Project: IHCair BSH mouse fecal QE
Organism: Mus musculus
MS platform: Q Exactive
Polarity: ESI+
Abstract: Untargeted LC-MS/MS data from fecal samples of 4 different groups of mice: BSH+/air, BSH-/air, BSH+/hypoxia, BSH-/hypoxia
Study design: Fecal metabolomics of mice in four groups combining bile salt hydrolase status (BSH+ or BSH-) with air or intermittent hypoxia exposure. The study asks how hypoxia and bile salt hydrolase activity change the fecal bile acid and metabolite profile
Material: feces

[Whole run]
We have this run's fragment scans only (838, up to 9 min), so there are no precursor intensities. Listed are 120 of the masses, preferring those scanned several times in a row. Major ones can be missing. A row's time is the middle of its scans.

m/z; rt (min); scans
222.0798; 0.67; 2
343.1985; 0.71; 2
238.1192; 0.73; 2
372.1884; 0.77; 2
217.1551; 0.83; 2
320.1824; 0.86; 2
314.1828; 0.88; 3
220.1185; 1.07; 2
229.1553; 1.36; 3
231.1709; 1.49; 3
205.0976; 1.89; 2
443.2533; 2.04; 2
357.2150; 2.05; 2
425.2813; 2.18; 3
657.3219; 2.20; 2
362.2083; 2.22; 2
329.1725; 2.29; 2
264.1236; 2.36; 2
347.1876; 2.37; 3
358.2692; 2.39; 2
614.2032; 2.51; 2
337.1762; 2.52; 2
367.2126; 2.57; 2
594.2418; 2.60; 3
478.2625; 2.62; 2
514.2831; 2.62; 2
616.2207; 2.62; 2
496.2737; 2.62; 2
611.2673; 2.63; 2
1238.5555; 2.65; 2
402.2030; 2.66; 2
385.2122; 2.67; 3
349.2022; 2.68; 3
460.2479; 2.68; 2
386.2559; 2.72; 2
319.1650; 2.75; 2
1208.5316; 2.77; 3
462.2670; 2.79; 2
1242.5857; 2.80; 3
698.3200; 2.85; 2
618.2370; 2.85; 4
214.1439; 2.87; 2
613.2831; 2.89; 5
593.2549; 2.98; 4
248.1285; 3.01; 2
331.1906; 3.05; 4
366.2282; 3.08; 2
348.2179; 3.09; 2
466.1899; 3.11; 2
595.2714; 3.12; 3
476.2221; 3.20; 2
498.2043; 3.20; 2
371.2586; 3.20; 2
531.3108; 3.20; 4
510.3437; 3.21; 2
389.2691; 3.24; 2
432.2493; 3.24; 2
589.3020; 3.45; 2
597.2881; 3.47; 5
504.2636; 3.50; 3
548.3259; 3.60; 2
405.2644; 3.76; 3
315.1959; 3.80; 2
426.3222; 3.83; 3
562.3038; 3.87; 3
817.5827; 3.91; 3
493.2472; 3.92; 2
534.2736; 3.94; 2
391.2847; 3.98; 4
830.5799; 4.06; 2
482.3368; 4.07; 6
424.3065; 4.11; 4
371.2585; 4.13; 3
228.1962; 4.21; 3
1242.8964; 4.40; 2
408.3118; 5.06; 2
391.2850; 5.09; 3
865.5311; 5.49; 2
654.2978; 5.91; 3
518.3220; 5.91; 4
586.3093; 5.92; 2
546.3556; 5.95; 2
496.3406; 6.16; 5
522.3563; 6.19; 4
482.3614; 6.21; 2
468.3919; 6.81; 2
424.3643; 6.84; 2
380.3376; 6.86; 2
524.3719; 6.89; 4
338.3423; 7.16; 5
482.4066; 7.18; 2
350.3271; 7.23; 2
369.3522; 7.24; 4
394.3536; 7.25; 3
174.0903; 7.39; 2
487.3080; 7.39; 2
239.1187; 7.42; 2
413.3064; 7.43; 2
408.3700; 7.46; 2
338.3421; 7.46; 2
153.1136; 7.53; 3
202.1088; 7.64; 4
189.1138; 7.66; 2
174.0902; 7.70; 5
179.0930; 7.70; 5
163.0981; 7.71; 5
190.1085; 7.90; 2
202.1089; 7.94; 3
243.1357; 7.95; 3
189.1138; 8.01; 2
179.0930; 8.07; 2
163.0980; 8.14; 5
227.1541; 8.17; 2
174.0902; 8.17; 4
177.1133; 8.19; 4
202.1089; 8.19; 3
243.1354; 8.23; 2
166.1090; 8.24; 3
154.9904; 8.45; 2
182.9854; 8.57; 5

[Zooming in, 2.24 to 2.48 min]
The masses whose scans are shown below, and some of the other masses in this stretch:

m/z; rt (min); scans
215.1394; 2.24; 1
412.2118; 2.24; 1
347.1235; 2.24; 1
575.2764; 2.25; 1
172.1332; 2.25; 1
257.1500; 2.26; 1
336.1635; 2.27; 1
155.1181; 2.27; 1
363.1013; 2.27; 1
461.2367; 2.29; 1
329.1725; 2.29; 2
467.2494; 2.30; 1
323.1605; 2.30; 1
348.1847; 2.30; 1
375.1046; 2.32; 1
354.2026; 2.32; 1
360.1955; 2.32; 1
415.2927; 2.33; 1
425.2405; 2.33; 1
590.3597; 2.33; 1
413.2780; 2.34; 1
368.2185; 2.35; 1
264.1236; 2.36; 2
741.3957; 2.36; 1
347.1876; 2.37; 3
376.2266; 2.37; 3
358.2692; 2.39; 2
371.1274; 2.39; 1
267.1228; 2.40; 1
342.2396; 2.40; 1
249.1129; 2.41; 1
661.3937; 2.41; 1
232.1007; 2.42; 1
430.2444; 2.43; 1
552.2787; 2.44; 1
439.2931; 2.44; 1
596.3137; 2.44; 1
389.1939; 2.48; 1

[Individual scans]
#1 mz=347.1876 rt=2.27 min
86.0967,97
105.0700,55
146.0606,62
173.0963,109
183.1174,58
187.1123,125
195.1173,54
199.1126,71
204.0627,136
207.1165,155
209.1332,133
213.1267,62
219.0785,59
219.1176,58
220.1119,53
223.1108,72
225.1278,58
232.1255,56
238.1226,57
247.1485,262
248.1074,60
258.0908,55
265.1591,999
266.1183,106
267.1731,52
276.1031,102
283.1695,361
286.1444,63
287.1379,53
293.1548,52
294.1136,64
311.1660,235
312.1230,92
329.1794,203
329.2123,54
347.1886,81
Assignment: Best ion formula, uncertain: C20H27O5+.
Peaks:
m/z 105.0700 C8H9+
m/z 173.0963 C12H13O+
m/z 183.1174 C14H15+
m/z 187.1123 C13H15O+
m/z 195.1173 C15H15+
m/z 199.1126 C14H15O+
m/z 209.1332 C16H17+
m/z 213.1267 C15H17O+
m/z 219.1176 C17H15+
m/z 225.1278 C16H17O+
m/z 247.1485 C19H19+
m/z 265.1591 C19H21O+
m/z 283.1695 C19H23O2+ loss of CH2O2 + H2O
m/z 293.1548 C20H21O2+ loss of 3 H2O
m/z 347.1886 C20H27O5+ precursor

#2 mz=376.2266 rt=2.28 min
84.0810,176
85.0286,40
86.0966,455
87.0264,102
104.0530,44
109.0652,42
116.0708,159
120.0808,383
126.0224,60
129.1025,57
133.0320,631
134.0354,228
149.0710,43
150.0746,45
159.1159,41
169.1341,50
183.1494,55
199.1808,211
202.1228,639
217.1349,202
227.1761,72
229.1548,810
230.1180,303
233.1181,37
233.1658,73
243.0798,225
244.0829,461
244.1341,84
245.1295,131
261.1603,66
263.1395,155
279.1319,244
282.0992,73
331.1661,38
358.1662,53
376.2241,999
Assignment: Small ions: 169.1341 C9H17N2O+, 129.1025 C6H13N2O+, 120.0808 C8H10N+, 116.0708 C5H10NO2+, 109.0652 C7H9O+, 86.0966 C5H12N+, 84.0810 C5H10N+. Possible markers: 120.0808 (phenylalanine immonium), 86.0966 (leucine or isoleucine immonium), 84.0810 (lysine or pipecolate immonium).

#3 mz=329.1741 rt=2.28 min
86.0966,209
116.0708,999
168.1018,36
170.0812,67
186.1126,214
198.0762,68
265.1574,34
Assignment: Small ions: 116.0708 C5H10NO2+, 86.0966 C5H12N+. Possible markers: 86.0966 (leucine or isoleucine immonium).

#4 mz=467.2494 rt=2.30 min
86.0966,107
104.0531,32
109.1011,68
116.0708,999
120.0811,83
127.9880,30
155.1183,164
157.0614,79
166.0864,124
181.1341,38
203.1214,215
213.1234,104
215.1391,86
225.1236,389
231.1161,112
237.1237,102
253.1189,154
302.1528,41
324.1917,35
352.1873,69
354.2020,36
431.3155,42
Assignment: Best ion formula, uncertain: C22H35N4O7+. This scan alone may not settle the call.
Peaks:
m/z 86.0966 C5H12N+
m/z 109.1011 C8H13+
m/z 116.0708 C5H10NO2+
m/z 120.0811 C8H10N+
m/z 155.1183 C8H15N2O+
m/z 157.0614 C6H9N2O3+
m/z 166.0864 C9H12NO2+
m/z 213.1234 C10H17N2O3+
m/z 215.1391 C10H19N2O3+
m/z 225.1236 C11H17N2O3+
m/z 231.1161 C18H15+
m/z 237.1237 C12H17N2O3+
m/z 253.1189 C12H17N2O4+
m/z 352.1873 C17H26N3O5+

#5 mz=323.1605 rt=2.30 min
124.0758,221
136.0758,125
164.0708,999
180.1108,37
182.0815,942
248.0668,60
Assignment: Best ion formula, uncertain: C16H23N2O5+.
Peaks:
m/z 124.0758 C7H10NO+
m/z 136.0758 C8H10NO+
m/z 164.0708 C9H10NO2+
m/z 182.0815 C9H12NO3+

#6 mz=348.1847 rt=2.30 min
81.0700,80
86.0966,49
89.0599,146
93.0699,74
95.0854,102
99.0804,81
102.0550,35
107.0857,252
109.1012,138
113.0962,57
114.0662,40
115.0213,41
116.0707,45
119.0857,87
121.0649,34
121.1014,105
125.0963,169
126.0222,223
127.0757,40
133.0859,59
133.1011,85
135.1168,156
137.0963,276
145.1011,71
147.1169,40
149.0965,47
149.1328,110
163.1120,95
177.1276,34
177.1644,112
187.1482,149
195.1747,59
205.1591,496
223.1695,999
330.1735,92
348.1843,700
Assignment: Ion C16H30NO5S+, likely [M+H]+ of C16H29NO5S; structure open.
Peaks:
m/z 81.0700 C6H9+
m/z 86.0966 C5H12N+
m/z 89.0599 C4H9O2+
m/z 93.0699 C7H9+
m/z 95.0854 C7H11+
m/z 99.0804 C6H11O+
m/z 107.0857 C8H11+
m/z 109.1012 C8H13+
m/z 113.0962 C7H13O+
m/z 115.0213 C5H7OS+
m/z 116.0707 C5H10NO2+
m/z 119.0857 C9H11+
m/z 121.1014 C9H13+
m/z 125.0963 C8H13O+
m/z 126.0222 C2H8NO3S+
m/z 133.0859 C6H13O3+
m/z 133.1011 C10H13+
m/z 135.1168 C10H15+
m/z 137.0963 C9H13O+
m/z 145.1011 C11H13+
m/z 147.1169 C11H15+
m/z 149.0965 C10H13O+
m/z 149.1328 C11H17+
m/z 163.1120 C11H15O+
m/z 177.1644 C13H21+
m/z 187.1482 C14H19+
m/z 195.1747 C13H23O+
m/z 205.1591 C14H21O+
m/z 223.1695 C14H23O2+
m/z 330.1735 C16H28NO4S+ loss of H2O
m/z 348.1843 C16H30NO5S+ precursor

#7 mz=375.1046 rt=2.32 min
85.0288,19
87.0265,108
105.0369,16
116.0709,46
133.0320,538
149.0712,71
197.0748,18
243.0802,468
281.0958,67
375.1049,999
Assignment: Tentative formulas, best first: C15H23N2O5S2+ 0.75. If right, neutral C15H22N2O5S2, [M+H]+. If C15H23N2O5S2+: fragment formulas: 281.0958 C13H17N2O3S+, 243.0802 C10H15N2O3S+, 149.0712 C8H9N2O+, 133.0320 C5H9O2S+, 116.0709 C5H10NO2+, 87.0265 C4H7S+.

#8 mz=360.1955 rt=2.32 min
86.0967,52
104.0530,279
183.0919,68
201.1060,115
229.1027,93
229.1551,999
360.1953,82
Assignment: Tentatively Met-Pro-Ile, CCC(C)C(NC(=O)C1CCCN1C(=O)C(N)CCSC)C(=O)O or a related isomer (C16H29N3O4S, [M+H]+).
Peaks:
m/z 86.0967 C5H12N+
m/z 104.0530 C4H10NS+
m/z 183.0919 C12H11N2+
m/z 201.1060 C9H17N2OS+
m/z 229.1551 C11H21N2O3+
m/z 360.1953 C16H30N3O4S+ precursor
Chance of each structure for C16H29N3O4S [M+H]+:
0.22 Met-Pro-Ile, CCC(C)C(NC(=O)C1CCCN1C(=O)C(N)CCSC)C(=O)O
0.17 Met-Pro-Leu, CSCCC(N)C(=O)N1CCCC1C(=O)NC(CC(C)C)C(=O)O
0.61 other

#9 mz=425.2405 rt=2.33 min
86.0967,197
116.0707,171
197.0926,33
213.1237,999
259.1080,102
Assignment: Best ion formula, uncertain: C20H33N4O6+. Likely class: Polypeptides.
Peaks:
m/z 86.0967 C5H12N+
m/z 116.0707 C5H10NO2+
m/z 213.1237 C10H17N2O3+

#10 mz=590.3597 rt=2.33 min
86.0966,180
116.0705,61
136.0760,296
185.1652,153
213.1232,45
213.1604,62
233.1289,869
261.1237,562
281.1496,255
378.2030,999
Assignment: Small ions: 136.0760 C8H10NO+, 116.0705 C5H10NO2+, 86.0966 C5H12N+. Possible markers: 136.0760 (tyrosine immonium), 86.0966 (leucine or isoleucine immonium). Tentative formulas, best first: C35H48N3O5+ 0.33.

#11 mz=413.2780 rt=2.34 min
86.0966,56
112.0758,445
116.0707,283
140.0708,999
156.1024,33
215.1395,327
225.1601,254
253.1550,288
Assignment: Small ions: 140.0708 C7H10NO2+, 116.0707 C5H10NO2+, 112.0758 C6H10NO+, 86.0966 C5H12N+.

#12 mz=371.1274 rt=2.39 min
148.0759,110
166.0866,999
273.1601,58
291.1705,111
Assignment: Neutral losses: SO3 to 291.1705. Tentative formulas, best first: C16H23N2O6S+ 0.79. If right, neutral C16H22N2O6S, [M+H]+. If C16H23N2O6S+: assigned product ions: 291.1705 C16H23N2O3+, 273.1601 C16H21N2O2+, 166.0866 C9H12NO2+, 148.0759 C9H10NO+.

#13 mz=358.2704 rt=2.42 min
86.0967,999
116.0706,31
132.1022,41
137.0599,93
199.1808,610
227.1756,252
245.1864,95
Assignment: Ion C18H36N3O4+, likely [M+H]+ of C18H35N3O4; structure open.
Peaks:
m/z 86.0967 C5H12N+
m/z 132.1022 C6H14NO2+
m/z 137.0599 C8H9O2+
m/z 199.1808 C11H23N2O+
m/z 227.1756 C12H23N2O2+
m/z 245.1864 C12H25N2O3+
Chance of each structure for C18H35N3O4 [M+H]+:
0.15 Leu-leu-leu, CC(C)CC(N)C(=O)NC(CC(C)C)C(=O)NC(CC(C)C)C(=O)O
0.04 Ile-Ile-Ile, CCC(C)C(N)C(=O)NC(C(=O)NC(C(=O)O)C(C)CC)C(C)CC
0.81 other

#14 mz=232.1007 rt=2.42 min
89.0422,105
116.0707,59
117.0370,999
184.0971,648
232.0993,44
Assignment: Likely 1-(4-methylsulfanylbutanoyl)pyrrolidine-2-carboxylic acid, CSCCCC(=O)N1CCCC1C(=O)O (C10H17NO3S, [M+H]+). Likely class: Carboxylic acids and derivatives.
Peaks:
m/z 89.0422 C4H9S+ (*CCCSC)
m/z 116.0707 C5H10NO2+ (*N1CCCC1C(=O)O)
m/z 117.0370 C5H9OS+ (*C(=O)CCCSC)
m/z 184.0971 C9H14NO3+ loss of CH4S
m/z 232.0993 C10H18NO3S+ precursor
Chance of each structure for C10H17NO3S [M+H]+:
0.79 1-(4-methylsulfanylbutanoyl)pyrrolidine-2-carboxylic acid, CSCCCC(=O)N1CCCC1C(=O)O
0.21 other

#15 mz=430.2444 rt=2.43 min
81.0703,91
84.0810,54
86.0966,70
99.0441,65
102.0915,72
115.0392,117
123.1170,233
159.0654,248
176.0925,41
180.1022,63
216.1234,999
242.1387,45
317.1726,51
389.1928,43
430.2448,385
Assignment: Likely COC(=O)CCC(=O)OCCN1C(C)(C)CC(OC(=O)CCC(=O)OC)CC1(C)C (C21H35NO8, [M+H]+). Likely class: Carboxylic acids and derivatives.
Peaks:
m/z 81.0703 C6H9+
m/z 84.0810 C5H10N+ tetrahydropyridinium (piperidine type)
m/z 86.0966 C5H12N+
m/z 99.0441 C5H7O2+
m/z 102.0915 C5H12NO+
m/z 115.0392 C5H7O3+ (*C(=O)CCC(=O)OC)
m/z 123.1170 C9H15+
m/z 159.0654 C7H11O4+ (*CCOC(=O)CCC(=O)OC)
m/z 176.0925 C7H14NO4+
m/z 180.1022 C10H14NO2+
m/z 216.1234 C10H18NO4+
m/z 242.1387 C12H20NO4+
m/z 430.2448 C21H36NO8+ precursor
Chance of each structure for C21H35NO8 [M+H]+:
0.76 COC(=O)CCC(=O)OCCN1C(C)(C)CC(OC(=O)CCC(=O)OC)CC1(C)C
0.24 other

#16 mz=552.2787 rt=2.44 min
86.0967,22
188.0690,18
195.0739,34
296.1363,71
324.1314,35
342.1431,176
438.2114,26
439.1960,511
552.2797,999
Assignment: Tentatively CC(C)CC(NC(=O)C1CCCN1C(=O)C(Cc1ccccc1)NC(=O)C1CCCN1C(=O)CN)C(=O)O or a related isomer (C27H39N5O6, [M+Na]+). Likely class: Polypeptides.
Peaks:
m/z 86.0967 C5H12N+
m/z 195.0739 C7H12N2NaO3+
m/z 342.1431 C16H21N3NaO4+
m/z 438.2114 C21H29N5NaO4+
m/z 439.1960 C21H28N4NaO5+
m/z 552.2797 C27H39N5NaO6+ precursor

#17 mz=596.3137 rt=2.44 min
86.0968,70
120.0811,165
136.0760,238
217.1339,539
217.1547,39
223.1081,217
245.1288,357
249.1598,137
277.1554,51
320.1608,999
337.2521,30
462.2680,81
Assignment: Small ions: 136.0760 C8H10NO+, 120.0811 C8H10N+, 86.0968 C5H12N+. Possible markers: 136.0760 (tyrosine immonium), 120.0811 (phenylalanine immonium).

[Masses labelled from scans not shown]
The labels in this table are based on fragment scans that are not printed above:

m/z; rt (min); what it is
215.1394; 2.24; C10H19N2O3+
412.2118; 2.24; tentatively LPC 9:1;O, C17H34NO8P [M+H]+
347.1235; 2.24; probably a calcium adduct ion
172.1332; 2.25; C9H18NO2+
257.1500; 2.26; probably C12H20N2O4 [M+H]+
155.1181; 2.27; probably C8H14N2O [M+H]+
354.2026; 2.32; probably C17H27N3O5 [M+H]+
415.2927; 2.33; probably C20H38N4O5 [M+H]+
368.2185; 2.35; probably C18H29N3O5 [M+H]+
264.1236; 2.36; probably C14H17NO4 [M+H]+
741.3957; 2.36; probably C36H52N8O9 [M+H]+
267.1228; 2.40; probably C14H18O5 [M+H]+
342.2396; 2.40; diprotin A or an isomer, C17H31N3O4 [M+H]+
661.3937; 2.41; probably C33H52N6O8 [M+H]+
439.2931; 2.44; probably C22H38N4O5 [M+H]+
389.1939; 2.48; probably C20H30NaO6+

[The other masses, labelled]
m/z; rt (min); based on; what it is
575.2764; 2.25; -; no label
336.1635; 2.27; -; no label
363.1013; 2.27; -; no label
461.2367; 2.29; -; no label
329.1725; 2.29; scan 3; no label
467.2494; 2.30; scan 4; tentatively C22H35N4O7+
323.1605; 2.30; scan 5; tentatively C16H23N2O5+
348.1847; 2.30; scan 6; probably C16H29NO5S [M+H]+
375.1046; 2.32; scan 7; no label
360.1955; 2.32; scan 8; tentatively Met-Pro-Ile or an isomer, C16H29N3O4S [M+H]+
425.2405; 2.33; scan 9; tentatively C20H33N4O6+
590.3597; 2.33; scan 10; no label
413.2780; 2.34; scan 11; no label
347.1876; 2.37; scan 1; tentatively C20H27O5+
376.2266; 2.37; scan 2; no label
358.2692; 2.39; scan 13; probably C18H35N3O4 [M+H]+
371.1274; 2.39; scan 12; no label
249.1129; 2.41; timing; probably [M+H-H2O]+ of the molecule that gives 267.1228 (C14H18O5)
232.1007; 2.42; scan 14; likely 1-(4-methylsulfanylbutanoyl)pyrrolidine-2-carboxylic acid, C10H17NO3S [M+H]+
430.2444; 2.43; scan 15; likely COC(=O)CCC(=O)OCCN1C(C)(C)CC(OC(=O)CCC(=O)OC)CC1(C)C, C21H35NO8 [M+H]+, usually a lab contaminant
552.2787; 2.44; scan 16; tentatively CC(C)CC(NC(=O)C1CCCN1C(=O)C(Cc1ccccc1)NC(=O)C1CCCN1C(=O)CN)C(=O)O or an isomer, C27H39N5O6 [M+Na]+
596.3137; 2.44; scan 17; no label

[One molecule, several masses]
- At 2.40 min, 2 masses probably come from one molecule, C14H18O5: 267.1228 [M+H]+ and 249.1129 [M+H-H2O]+.